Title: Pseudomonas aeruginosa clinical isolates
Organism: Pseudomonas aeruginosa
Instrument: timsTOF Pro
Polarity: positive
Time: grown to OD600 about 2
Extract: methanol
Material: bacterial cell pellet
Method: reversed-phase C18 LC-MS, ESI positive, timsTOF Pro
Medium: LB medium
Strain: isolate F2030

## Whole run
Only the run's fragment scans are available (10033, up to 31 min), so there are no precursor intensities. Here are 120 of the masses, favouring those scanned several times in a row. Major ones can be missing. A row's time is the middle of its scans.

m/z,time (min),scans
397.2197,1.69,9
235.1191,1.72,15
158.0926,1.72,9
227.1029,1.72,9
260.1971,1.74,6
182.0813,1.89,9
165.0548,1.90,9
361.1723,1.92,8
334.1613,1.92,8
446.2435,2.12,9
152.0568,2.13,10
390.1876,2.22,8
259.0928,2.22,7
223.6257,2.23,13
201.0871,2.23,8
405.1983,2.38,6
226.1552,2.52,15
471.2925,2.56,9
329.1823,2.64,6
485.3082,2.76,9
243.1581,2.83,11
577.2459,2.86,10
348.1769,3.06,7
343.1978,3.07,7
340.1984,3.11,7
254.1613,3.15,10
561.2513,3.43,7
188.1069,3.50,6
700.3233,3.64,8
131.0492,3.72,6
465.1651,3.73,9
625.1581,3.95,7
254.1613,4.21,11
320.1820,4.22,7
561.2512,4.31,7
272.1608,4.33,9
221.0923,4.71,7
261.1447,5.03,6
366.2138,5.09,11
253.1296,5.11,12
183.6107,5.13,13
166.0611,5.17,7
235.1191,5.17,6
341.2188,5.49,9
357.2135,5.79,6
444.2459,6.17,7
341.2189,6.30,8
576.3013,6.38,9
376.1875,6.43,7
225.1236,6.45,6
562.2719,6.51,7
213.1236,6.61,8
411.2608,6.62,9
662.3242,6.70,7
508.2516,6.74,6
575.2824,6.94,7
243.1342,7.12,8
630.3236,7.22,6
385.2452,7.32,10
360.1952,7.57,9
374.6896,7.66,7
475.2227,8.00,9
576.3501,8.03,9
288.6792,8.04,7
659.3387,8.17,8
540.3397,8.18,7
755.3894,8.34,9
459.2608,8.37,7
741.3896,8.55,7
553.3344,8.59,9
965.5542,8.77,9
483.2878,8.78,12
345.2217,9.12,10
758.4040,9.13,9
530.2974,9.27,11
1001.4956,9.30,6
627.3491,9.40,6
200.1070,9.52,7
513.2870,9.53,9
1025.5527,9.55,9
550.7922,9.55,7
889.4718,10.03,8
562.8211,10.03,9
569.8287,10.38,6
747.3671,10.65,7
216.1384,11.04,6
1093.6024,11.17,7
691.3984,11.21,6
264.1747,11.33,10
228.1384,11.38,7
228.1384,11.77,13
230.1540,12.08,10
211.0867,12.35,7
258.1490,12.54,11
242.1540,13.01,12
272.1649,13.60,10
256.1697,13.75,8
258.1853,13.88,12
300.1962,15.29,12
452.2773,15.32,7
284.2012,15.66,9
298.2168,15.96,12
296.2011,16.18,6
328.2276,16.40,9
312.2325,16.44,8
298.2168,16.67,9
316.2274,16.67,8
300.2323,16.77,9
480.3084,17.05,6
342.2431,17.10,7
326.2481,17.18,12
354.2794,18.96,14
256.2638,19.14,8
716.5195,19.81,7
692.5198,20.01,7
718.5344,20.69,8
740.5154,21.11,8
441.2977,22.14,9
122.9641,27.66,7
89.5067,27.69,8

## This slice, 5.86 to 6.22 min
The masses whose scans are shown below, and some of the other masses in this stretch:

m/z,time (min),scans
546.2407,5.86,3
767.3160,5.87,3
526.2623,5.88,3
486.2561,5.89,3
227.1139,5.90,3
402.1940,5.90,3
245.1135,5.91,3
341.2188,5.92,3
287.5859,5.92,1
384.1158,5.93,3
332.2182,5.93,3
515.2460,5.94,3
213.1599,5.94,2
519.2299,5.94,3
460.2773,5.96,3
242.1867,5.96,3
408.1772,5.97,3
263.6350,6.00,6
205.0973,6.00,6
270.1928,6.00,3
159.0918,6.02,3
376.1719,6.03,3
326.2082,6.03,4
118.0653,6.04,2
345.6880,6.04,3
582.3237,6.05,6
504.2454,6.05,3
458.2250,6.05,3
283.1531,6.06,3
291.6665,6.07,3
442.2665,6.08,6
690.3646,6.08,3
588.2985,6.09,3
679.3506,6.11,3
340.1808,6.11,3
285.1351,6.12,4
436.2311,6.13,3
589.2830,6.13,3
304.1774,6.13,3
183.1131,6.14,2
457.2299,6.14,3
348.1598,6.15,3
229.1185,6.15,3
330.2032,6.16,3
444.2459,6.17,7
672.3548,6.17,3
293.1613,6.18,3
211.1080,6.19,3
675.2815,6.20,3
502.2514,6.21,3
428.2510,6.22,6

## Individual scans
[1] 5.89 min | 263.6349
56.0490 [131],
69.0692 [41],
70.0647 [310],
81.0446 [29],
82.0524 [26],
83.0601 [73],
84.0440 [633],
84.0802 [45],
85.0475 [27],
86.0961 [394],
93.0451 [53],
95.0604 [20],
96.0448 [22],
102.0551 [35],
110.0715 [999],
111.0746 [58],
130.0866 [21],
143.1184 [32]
Low-mass fragments fit 56.0490 C3H6N+.

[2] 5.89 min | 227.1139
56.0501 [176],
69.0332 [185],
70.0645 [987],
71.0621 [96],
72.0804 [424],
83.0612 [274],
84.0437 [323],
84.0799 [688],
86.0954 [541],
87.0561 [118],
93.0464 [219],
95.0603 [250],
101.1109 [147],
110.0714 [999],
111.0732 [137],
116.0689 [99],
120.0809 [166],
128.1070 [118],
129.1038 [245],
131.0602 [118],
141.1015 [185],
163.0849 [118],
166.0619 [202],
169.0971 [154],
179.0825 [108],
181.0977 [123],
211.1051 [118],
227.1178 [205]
Likely formula C9H14N4O3 ([M+H]+, ion C9H15N4O3+).
Possible structures for C9H14N4O3 [M+H]+ (probability): 10% Alanylhistidine, CC(N)C(=O)NC(Cc1cnc[nH]1)C(=O)O; 90% other
Peak assignments: m/z 169.0971 C8H13N2O2+; m/z 166.0619 C7H8N3O2+; m/z 141.1015 C7H13N2O+; m/z 131.0602 C8H7N2+; m/z 128.1070 C7H14NO+; m/z 120.0809 C8H10N+; m/z 110.0714 C5H8N3+; m/z 95.0603 C5H7N2+; m/z 87.0561 C3H7N2O+; m/z 84.0799 C5H10N+; m/z 84.0437 C4H6NO+; m/z 83.0612 C4H7N2+; m/z 72.0804 C4H10N+; m/z 70.0645 C4H8N+; m/z 69.0332 C4H5O+; m/z 56.0501 C3H6N+

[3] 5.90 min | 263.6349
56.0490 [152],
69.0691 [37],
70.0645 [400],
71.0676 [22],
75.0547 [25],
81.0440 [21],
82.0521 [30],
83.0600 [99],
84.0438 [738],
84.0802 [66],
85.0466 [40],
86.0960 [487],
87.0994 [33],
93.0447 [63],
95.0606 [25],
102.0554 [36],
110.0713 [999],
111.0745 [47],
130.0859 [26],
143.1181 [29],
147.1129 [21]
Low-mass fragments fit 56.0490 C3H6N+.

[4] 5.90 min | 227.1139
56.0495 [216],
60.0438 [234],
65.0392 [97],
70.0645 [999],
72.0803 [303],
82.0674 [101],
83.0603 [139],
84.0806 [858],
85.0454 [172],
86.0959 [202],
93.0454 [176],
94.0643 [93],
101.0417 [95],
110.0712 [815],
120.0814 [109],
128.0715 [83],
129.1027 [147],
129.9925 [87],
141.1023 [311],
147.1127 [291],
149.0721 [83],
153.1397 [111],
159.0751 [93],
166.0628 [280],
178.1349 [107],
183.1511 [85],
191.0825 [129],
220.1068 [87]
Likely formula C9H14N4O3 ([M+H]+, ion C9H15N4O3+).
Possible structures for C9H14N4O3 [M+H]+ (probability): 10% Alanylhistidine, CC(N)C(=O)NC(Cc1cnc[nH]1)C(=O)O; 90% other
Peak assignments: m/z 141.1023 C7H13N2O+; m/z 129.1027 C6H13N2O+; m/z 128.0715 C6H10NO2+; m/z 120.0814 C8H10N+; m/z 110.0712 C5H8N3+; m/z 94.0643 C6H8N+; m/z 93.0454 C5H5N2+; m/z 86.0959 C5H12N+; m/z 84.0806 C5H10N+; m/z 83.0603 C4H7N2+; m/z 72.0803 C4H10N+; m/z 70.0645 C4H8N+; m/z 65.0392 C5H5+; m/z 60.0438 C2H6NO+; m/z 56.0495 C3H6N+

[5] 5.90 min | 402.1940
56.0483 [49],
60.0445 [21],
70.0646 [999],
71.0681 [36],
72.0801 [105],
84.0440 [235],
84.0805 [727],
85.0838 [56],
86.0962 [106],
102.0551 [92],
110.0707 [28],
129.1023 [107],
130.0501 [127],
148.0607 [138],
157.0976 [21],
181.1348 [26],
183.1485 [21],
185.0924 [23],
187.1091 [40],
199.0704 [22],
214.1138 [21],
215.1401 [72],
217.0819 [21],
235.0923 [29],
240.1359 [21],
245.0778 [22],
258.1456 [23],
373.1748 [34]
Low-mass fragments fit 148.0607 C5H10NO4+, 130.0501 C5H8NO3+, 129.1023 C6H13N2O+, 102.0551 C4H8NO2+, 86.0962 C5H12N+, 84.0805 C5H10N+, 84.0440 C4H6NO+, 70.0646 C4H8N+.

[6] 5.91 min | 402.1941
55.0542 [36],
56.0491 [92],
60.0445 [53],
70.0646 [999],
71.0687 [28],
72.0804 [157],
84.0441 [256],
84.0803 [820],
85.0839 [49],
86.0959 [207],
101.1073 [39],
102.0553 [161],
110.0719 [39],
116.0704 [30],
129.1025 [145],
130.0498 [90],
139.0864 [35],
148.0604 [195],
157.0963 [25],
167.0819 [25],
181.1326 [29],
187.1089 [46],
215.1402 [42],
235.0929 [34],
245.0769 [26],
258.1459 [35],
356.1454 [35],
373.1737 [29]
Low-mass fragments fit 130.0498 C5H8NO3+, 129.1025 C6H13N2O+, 102.0553 C4H8NO2+, 86.0959 C5H12N+, 84.0803 C5H10N+, 84.0441 C4H6NO+, 72.0804 C4H10N+, 70.0646 C4H8N+, 60.0445 C2H6NO+, 56.0491 C3H6N+.

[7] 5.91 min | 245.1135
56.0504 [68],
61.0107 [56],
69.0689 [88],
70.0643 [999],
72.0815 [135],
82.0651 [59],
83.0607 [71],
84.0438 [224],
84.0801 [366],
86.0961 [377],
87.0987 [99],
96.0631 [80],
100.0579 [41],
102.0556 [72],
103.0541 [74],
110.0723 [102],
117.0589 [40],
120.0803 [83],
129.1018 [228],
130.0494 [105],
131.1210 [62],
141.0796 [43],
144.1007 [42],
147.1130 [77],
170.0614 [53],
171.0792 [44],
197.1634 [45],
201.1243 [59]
Ion formula probably C10H17N2O5+.
Possible structures for C10H16N2O5 [M+H]+ (probability): 8% Prolylglutamic acid, O=C(O)CCC(NC(=O)C1CCCN1)C(=O)O; 4% Glu-Pro, NC(CCC(=O)O)C(=O)N1CCCC1C(=O)O; 4% CC(C(=O)O)C(NC(=O)C1CCCN1)C(=O)O (in silico); 84% other
Peak assignments: m/z 201.1243 C9H17N2O3+; m/z 147.1130 C6H15N2O2+; m/z 130.0494 C5H8NO3+; m/z 129.1018 C6H13N2O+; m/z 120.0803 C8H10N+; m/z 103.0541 C8H7+; m/z 102.0556 C4H8NO2+; m/z 86.0961 C5H12N+; m/z 84.0801 C5H10N+; m/z 84.0438 C4H6NO+; m/z 83.0607 C4H7N2+; m/z 82.0651 C5H8N+; m/z 72.0815 C4H10N+; m/z 70.0643 C4H8N+; m/z 56.0504 C3H6N+

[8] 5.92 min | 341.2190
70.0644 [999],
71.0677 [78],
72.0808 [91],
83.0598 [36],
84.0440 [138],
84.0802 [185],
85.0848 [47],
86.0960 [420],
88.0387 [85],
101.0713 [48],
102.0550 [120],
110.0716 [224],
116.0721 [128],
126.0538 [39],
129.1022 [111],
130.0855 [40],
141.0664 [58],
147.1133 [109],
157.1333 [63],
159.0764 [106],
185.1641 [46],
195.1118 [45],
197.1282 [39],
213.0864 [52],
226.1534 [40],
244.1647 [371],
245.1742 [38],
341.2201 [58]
[M+H]+ of C16H28N4O4; a weak lead is prolylprolyllysine, NCCCCC(NC(=O)C1CCCN1C(=O)C1CCCN1)C(=O)O or something close to it.
Peak assignments: m/z 341.2201 C16H29N4O4+ precursor; m/z 244.1647 C11H22N3O3+; m/z 213.0864 C9H13N2O4+; m/z 185.1641 C10H21N2O+; m/z 159.0764 C6H11N2O3+; m/z 157.1333 C8H17N2O+; m/z 147.1133 C6H15N2O2+; m/z 141.0664 C6H9N2O2+; m/z 129.1022 C6H13N2O+; m/z 110.0716 C5H8N3+; m/z 102.0550 C4H8NO2+; m/z 101.0713 C4H9N2O+; m/z 88.0387 C3H6NO2+; m/z 86.0960 C5H12N+; m/z 84.0802 C5H10N+; m/z 84.0440 C4H6NO+; m/z 72.0808 C4H10N+; m/z 70.0644 C4H8N+

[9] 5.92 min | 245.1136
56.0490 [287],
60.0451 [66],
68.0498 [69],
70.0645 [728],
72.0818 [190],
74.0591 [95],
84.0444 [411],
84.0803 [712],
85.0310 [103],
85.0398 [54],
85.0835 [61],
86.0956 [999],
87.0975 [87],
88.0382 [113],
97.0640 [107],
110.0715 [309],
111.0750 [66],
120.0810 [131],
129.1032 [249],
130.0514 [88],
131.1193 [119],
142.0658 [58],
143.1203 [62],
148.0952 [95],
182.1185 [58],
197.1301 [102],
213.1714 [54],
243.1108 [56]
Ion formula probably C10H17N2O5+. This spectrum alone may not be enough to confirm it.
Possible structures for C10H16N2O5 [M+H]+ (probability): 28% Prolylglutamic acid, O=C(O)CCC(NC(=O)C1CCCN1)C(=O)O; 72% other
Peak assignments: m/z 129.1032 C6H13N2O+; m/z 120.0810 C8H10N+; m/z 97.0640 C6H9O+; m/z 86.0956 C5H12N+; m/z 85.0398 C3H5N2O+; m/z 84.0803 C5H10N+; m/z 84.0444 C4H6NO+; m/z 72.0818 C4H10N+; m/z 70.0645 C4H8N+; m/z 68.0498 C4H6N+; m/z 60.0451 C2H6NO+; m/z 56.0490 C3H6N+

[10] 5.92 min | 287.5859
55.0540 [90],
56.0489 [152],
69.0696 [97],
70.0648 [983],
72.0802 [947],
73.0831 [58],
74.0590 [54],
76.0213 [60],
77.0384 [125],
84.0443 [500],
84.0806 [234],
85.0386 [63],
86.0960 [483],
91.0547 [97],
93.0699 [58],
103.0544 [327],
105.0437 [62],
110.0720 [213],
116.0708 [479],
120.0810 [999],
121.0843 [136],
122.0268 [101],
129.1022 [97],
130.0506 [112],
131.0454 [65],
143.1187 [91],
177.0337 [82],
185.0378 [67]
Low-mass fragments fit 86.0960 C5H12N+, 84.0806 C5H10N+, 84.0443 C4H6NO+, 77.0384 C6H5+, 72.0802 C4H10N+, 70.0648 C4H8N+, 69.0696 C5H9+, 56.0489 C3H6N+, 55.0540 C4H7+.

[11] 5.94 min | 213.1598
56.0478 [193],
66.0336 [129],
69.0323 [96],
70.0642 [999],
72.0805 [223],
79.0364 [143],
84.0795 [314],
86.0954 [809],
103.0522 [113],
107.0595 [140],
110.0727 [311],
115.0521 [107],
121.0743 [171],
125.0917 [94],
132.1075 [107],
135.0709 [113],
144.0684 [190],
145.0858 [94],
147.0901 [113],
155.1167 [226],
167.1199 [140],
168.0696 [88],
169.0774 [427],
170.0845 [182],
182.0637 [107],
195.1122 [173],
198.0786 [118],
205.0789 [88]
The ion is C11H21N2O2+.

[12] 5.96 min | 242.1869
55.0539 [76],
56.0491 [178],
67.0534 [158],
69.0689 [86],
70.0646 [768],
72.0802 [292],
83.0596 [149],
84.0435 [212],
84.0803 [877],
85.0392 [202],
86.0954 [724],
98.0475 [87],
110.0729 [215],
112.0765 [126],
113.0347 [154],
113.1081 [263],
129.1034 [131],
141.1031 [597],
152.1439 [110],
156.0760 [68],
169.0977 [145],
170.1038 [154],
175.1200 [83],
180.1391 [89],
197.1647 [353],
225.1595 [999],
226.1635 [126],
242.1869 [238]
Likely formula C12H23N3O2 ([M+H]+, ion C12H24N3O2+).
Possible structures for C12H23N3O2 [M+H]+ (probability): 40% 3-(4-aminobutyl)-6-(2-methylpropyl)piperazine-2,5-dione, CC(C)CC1NC(=O)C(CCCCN)NC1=O; 10% 3-(4-aminobutyl)-6-[(2S)-butan-2-yl]piperazine-2,5-dione, CCC(C)C1NC(=O)C(CCCCN)NC1=O (in silico); 50% other
Peak assignments: m/z 242.1869 C12H24N3O2+ precursor; m/z 225.1595 C12H21N2O2+; m/z 197.1647 C11H21N2O+; m/z 180.1391 C11H18NO+; m/z 169.0977 C8H13N2O2+; m/z 156.0760 C6H10N3O2+; m/z 152.1439 C10H18N+; m/z 141.1031 C7H13N2O+; m/z 113.1081 C6H13N2+; m/z 113.0347 C4H5N2O2+; m/z 112.0765 C6H10NO+; m/z 85.0392 C3H5N2O+; m/z 84.0803 C5H10N+; m/z 84.0435 C4H6NO+; m/z 83.0596 C4H7N2+; m/z 72.0802 C4H10N+; m/z 70.0646 C4H8N+; m/z 69.0689 C5H9+; m/z 67.0534 C5H7+; m/z 56.0491 C3H6N+; m/z 55.0539 C4H7+

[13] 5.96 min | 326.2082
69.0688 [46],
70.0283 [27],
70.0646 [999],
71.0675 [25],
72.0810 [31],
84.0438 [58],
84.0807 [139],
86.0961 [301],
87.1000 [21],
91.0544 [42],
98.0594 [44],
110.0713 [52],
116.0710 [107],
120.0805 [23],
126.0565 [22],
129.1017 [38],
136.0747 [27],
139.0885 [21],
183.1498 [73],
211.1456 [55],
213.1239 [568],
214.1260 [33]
[M+H]+ of C16H27N3O4; a weak lead is Ile-Pro-Pro, CCC(C)C(N)C(=O)N1CCCC1C(=O)N1CCCC1C(=O)O or something close to it.
Peak assignments: m/z 213.1239 C10H17N2O3+; m/z 183.1498 C10H19N2O+; m/z 116.0710 C5H10NO2+; m/z 110.0713 C5H8N3+; m/z 98.0594 C5H8NO+; m/z 91.0544 C7H7+; m/z 86.0961 C5H12N+; m/z 84.0807 C5H10N+; m/z 84.0438 C4H6NO+; m/z 70.0646 C4H8N+

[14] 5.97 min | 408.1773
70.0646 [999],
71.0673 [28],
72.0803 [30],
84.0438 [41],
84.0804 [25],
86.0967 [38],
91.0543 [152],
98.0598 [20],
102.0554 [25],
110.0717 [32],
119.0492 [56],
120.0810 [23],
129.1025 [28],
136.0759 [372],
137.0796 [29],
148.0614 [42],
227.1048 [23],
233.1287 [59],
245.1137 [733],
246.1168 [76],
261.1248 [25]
Likely Tyr-Pro-Glu, NC(Cc1ccc(O)cc1)C(=O)N1CCCC1C(=O)NC(CCC(=O)O)C(=O)O or a close isomer (C19H25N3O7, [M+H]+). Likely class: Polypeptides.
Peak assignments: m/z 245.1137 C10H17N2O5+; m/z 233.1287 C13H17N2O2+; m/z 148.0614 C5H10NO4+; m/z 136.0759 C8H10NO+; m/z 119.0492 C8H7O+; m/z 91.0543 C7H7+; m/z 84.0438 C4H6NO+; m/z 70.0646 C4H8N+

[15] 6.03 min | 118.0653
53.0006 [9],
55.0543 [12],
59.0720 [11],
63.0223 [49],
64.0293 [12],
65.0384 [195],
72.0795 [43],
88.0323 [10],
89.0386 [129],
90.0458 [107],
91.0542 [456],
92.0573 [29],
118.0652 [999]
The ion is C8H8N+. May be an in-source fragment.
Peak assignments: m/z 118.0652 C8H8N+ precursor; m/z 91.0542 C7H7+; m/z 90.0458 C7H6+•; m/z 89.0386 C7H5+; m/z 65.0384 C5H5+; m/z 63.0223 C5H3+

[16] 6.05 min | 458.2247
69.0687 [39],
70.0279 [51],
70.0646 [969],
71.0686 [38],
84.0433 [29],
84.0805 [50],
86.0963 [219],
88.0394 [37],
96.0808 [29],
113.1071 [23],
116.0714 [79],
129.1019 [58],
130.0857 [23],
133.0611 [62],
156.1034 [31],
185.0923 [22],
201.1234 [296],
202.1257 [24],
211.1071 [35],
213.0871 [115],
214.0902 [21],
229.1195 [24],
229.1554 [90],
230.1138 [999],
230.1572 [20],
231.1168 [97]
The ion is C19H32N5O8+. Likely class: Polypeptides.
Peak assignments: m/z 230.1138 C9H16N3O4+; m/z 229.1554 C11H21N2O3+; m/z 213.0871 C9H13N2O4+; m/z 201.1234 C9H17N2O3+; m/z 133.0611 C4H9N2O3+; m/z 129.1019 C6H13N2O+; m/z 116.0714 C5H10NO2+; m/z 86.0963 C5H12N+; m/z 84.0805 C5H10N+; m/z 70.0646 C4H8N+; m/z 70.0279 C3H4NO+

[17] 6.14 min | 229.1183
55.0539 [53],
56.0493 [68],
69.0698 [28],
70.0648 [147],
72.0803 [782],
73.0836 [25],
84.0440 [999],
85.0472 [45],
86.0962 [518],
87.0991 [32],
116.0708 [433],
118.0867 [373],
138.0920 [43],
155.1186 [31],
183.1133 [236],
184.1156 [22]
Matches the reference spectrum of Pyroglutamylvaline. Formula C10H16N2O4, ion [M+H]+, structure CC(C)C(NC(=O)C1CCC(=O)N1)C(=O)O.
Peak assignments: m/z 183.1133 C9H15N2O2+; m/z 155.1186 C8H15N2O+; m/z 138.0920 C8H12NO+; m/z 118.0867 C5H12NO2+; m/z 116.0708 C5H10NO2+; m/z 86.0962 C5H12N+; m/z 84.0440 C4H6NO+ (*C1CCC(=O)N1); m/z 72.0803 C4H10N+ valine immonium; m/z 70.0648 C4H8N+ pyrrolinium (proline/pyrrolidine immonium); m/z 69.0698 C5H9+; m/z 56.0493 C3H6N+; m/z 55.0539 C4H7+

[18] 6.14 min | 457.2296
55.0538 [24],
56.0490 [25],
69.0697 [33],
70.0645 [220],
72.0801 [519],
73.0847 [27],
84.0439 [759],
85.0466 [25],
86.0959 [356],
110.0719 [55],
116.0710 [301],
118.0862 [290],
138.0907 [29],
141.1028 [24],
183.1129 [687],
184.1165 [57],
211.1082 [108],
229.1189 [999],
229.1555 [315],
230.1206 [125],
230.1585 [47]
The ion is C20H33N4O8+.
Peak assignments: m/z 229.1555 C11H21N2O3+; m/z 229.1189 C10H17N2O4+; m/z 211.1082 C10H15N2O3+; m/z 183.1129 C9H15N2O2+; m/z 118.0862 C5H12NO2+; m/z 116.0710 C5H10NO2+; m/z 110.0719 C5H8N3+; m/z 86.0959 C5H12N+; m/z 84.0439 C4H6NO+; m/z 72.0801 C4H10N+; m/z 70.0645 C4H8N+

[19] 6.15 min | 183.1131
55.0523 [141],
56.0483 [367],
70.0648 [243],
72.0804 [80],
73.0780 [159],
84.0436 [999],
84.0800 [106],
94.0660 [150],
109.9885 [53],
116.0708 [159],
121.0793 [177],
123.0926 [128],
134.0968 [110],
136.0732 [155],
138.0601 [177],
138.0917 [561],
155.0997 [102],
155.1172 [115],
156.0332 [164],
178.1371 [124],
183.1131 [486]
The ion is C9H15N2O2+.
Peak assignments: m/z 183.1131 C9H15N2O2+ precursor; m/z 155.1172 C8H15N2O+; m/z 138.0917 C8H12NO+; m/z 123.0926 C7H11N2+; m/z 116.0708 C5H10NO2+; m/z 94.0660 C6H8N+; m/z 84.0800 C5H10N+; m/z 84.0436 C4H6NO+; m/z 72.0804 C4H10N+; m/z 70.0648 C4H8N+

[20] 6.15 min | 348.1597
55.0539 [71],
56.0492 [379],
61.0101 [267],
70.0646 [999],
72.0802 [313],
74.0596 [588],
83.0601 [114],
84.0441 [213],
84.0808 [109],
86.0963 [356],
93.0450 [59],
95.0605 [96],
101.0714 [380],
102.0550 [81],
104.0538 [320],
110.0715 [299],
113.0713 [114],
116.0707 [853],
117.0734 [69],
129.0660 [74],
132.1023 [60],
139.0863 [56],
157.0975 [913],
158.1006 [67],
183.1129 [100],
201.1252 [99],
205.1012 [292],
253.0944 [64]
Likely formula C14H25N3O5S ([M+H]+, ion C14H26N3O5S+).
Possible structures for C14H25N3O5S [M+H]+ (probability): 47% Thr-Met-Pro, CSCCC(NC(=O)C(N)C(C)O)C(=O)N1CCCC1C(=O)O; 53% other
Peak assignments: m/z 205.1012 C8H17N2O2S+; m/z 183.1129 C9H15N2O2+; m/z 157.0975 C7H13N2O2+; m/z 139.0863 C7H11N2O+; m/z 132.1023 C6H14NO2+; m/z 129.0660 C5H9N2O2+; m/z 116.0707 C5H10NO2+; m/z 113.0713 C5H9N2O+; m/z 110.0715 C5H8N3+; m/z 104.0538 C4H10NS+; m/z 102.0550 C4H8NO2+; m/z 101.0714 C4H9N2O+; m/z 95.0605 C5H7N2+; m/z 93.0450 C5H5N2+; m/z 86.0963 C5H12N+; m/z 84.0808 C5H10N+; m/z 84.0441 C4H6NO+; m/z 83.0601 C4H7N2+; m/z 74.0596 C3H8NO+; m/z 72.0802 C4H10N+; m/z 70.0646 C4H8N+; m/z 61.0101 C2H5S+; m/z 56.0492 C3H6N+; m/z 55.0539 C4H7+

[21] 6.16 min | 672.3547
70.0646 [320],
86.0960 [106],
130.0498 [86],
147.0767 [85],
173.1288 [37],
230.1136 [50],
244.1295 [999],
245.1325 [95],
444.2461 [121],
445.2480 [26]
Likely formula C29H49N7O11 ([M+H]+, ion C29H50N7O11+).
Peak assignments: m/z 444.2461 C19H34N5O7+; m/z 244.1295 C10H18N3O4+; m/z 230.1136 C9H16N3O4+; m/z 147.0767 C5H11N2O3+; m/z 130.0498 C5H8NO3+; m/z 86.0960 C5H12N+; m/z 70.0646 C4H8N+

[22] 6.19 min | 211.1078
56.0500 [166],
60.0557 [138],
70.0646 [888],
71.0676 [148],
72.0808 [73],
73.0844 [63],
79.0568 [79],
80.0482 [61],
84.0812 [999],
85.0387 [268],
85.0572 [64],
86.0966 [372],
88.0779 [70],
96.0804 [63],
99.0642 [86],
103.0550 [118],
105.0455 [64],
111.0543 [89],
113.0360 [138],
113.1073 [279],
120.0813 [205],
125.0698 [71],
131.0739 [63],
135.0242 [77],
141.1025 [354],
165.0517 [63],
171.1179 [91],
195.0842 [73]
The ion is C10H15N2O3+.
Peak assignments: m/z 141.1025 C7H13N2O+; m/z 120.0813 C8H10N+; m/z 113.1073 C6H13N2+; m/z 105.0455 C6H5N2+; m/z 103.0550 C8H7+; m/z 96.0804 C6H10N+; m/z 86.0966 C5H12N+; m/z 84.0812 C5H10N+; m/z 72.0808 C4H10N+; m/z 70.0646 C4H8N+; m/z 56.0500 C3H6N+

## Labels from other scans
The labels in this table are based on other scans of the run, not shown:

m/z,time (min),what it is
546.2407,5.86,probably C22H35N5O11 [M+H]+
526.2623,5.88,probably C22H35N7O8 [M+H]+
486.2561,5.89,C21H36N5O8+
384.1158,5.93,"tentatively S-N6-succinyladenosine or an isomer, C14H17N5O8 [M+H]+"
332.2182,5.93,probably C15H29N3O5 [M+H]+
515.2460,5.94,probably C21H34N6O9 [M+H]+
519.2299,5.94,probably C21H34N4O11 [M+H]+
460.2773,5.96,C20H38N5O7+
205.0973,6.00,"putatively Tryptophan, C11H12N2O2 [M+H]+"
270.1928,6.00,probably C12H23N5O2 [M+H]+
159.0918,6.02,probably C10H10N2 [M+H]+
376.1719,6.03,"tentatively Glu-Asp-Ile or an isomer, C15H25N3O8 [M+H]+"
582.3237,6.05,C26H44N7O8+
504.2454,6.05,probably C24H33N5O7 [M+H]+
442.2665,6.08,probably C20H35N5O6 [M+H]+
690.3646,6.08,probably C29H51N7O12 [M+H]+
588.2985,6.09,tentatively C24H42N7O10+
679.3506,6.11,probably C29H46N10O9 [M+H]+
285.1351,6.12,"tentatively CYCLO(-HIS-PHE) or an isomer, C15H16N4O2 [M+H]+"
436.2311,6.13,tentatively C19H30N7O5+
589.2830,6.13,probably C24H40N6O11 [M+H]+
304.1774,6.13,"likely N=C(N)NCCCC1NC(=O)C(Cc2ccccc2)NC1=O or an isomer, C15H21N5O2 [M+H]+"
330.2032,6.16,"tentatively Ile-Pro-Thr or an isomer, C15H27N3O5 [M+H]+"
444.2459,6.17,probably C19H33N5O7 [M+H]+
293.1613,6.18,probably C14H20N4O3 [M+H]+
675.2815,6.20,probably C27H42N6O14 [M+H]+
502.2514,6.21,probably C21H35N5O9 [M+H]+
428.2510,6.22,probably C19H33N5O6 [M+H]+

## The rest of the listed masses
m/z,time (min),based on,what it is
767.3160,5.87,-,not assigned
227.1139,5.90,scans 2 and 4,probably C9H14N4O3 [M+H]+
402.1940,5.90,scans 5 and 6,not assigned
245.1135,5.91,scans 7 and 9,tentatively C10H17N2O5+
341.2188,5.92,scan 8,"tentatively prolylprolyllysine or an isomer, C16H28N4O4 [M+H]+"
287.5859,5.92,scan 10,not assigned
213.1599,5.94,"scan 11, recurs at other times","probably C11H21N2O2+ (perhaps background, or a peak's tail)"
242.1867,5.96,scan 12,probably C12H23N3O2 [M+H]+
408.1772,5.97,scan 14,"likely Tyr-Pro-Glu or an isomer, C19H25N3O7 [M+H]+"
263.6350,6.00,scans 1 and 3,not assigned
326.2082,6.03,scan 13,"tentatively Ile-Pro-Pro or an isomer, C16H27N3O4 [M+H]+"
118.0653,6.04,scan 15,C8H8N+
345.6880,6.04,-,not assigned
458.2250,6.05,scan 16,C19H32N5O8+
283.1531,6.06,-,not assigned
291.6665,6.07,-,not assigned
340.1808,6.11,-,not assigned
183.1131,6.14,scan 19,C9H15N2O2+
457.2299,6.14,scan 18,C20H33N4O8+
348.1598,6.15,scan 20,probably C14H25N3O5S [M+H]+
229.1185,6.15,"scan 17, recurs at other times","putatively Pyroglutamylvaline, C10H16N2O4 [M+H]+ (perhaps background, or a peak's tail)"
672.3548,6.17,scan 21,probably C29H49N7O11 [M+H]+
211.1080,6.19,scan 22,C10H15N2O3+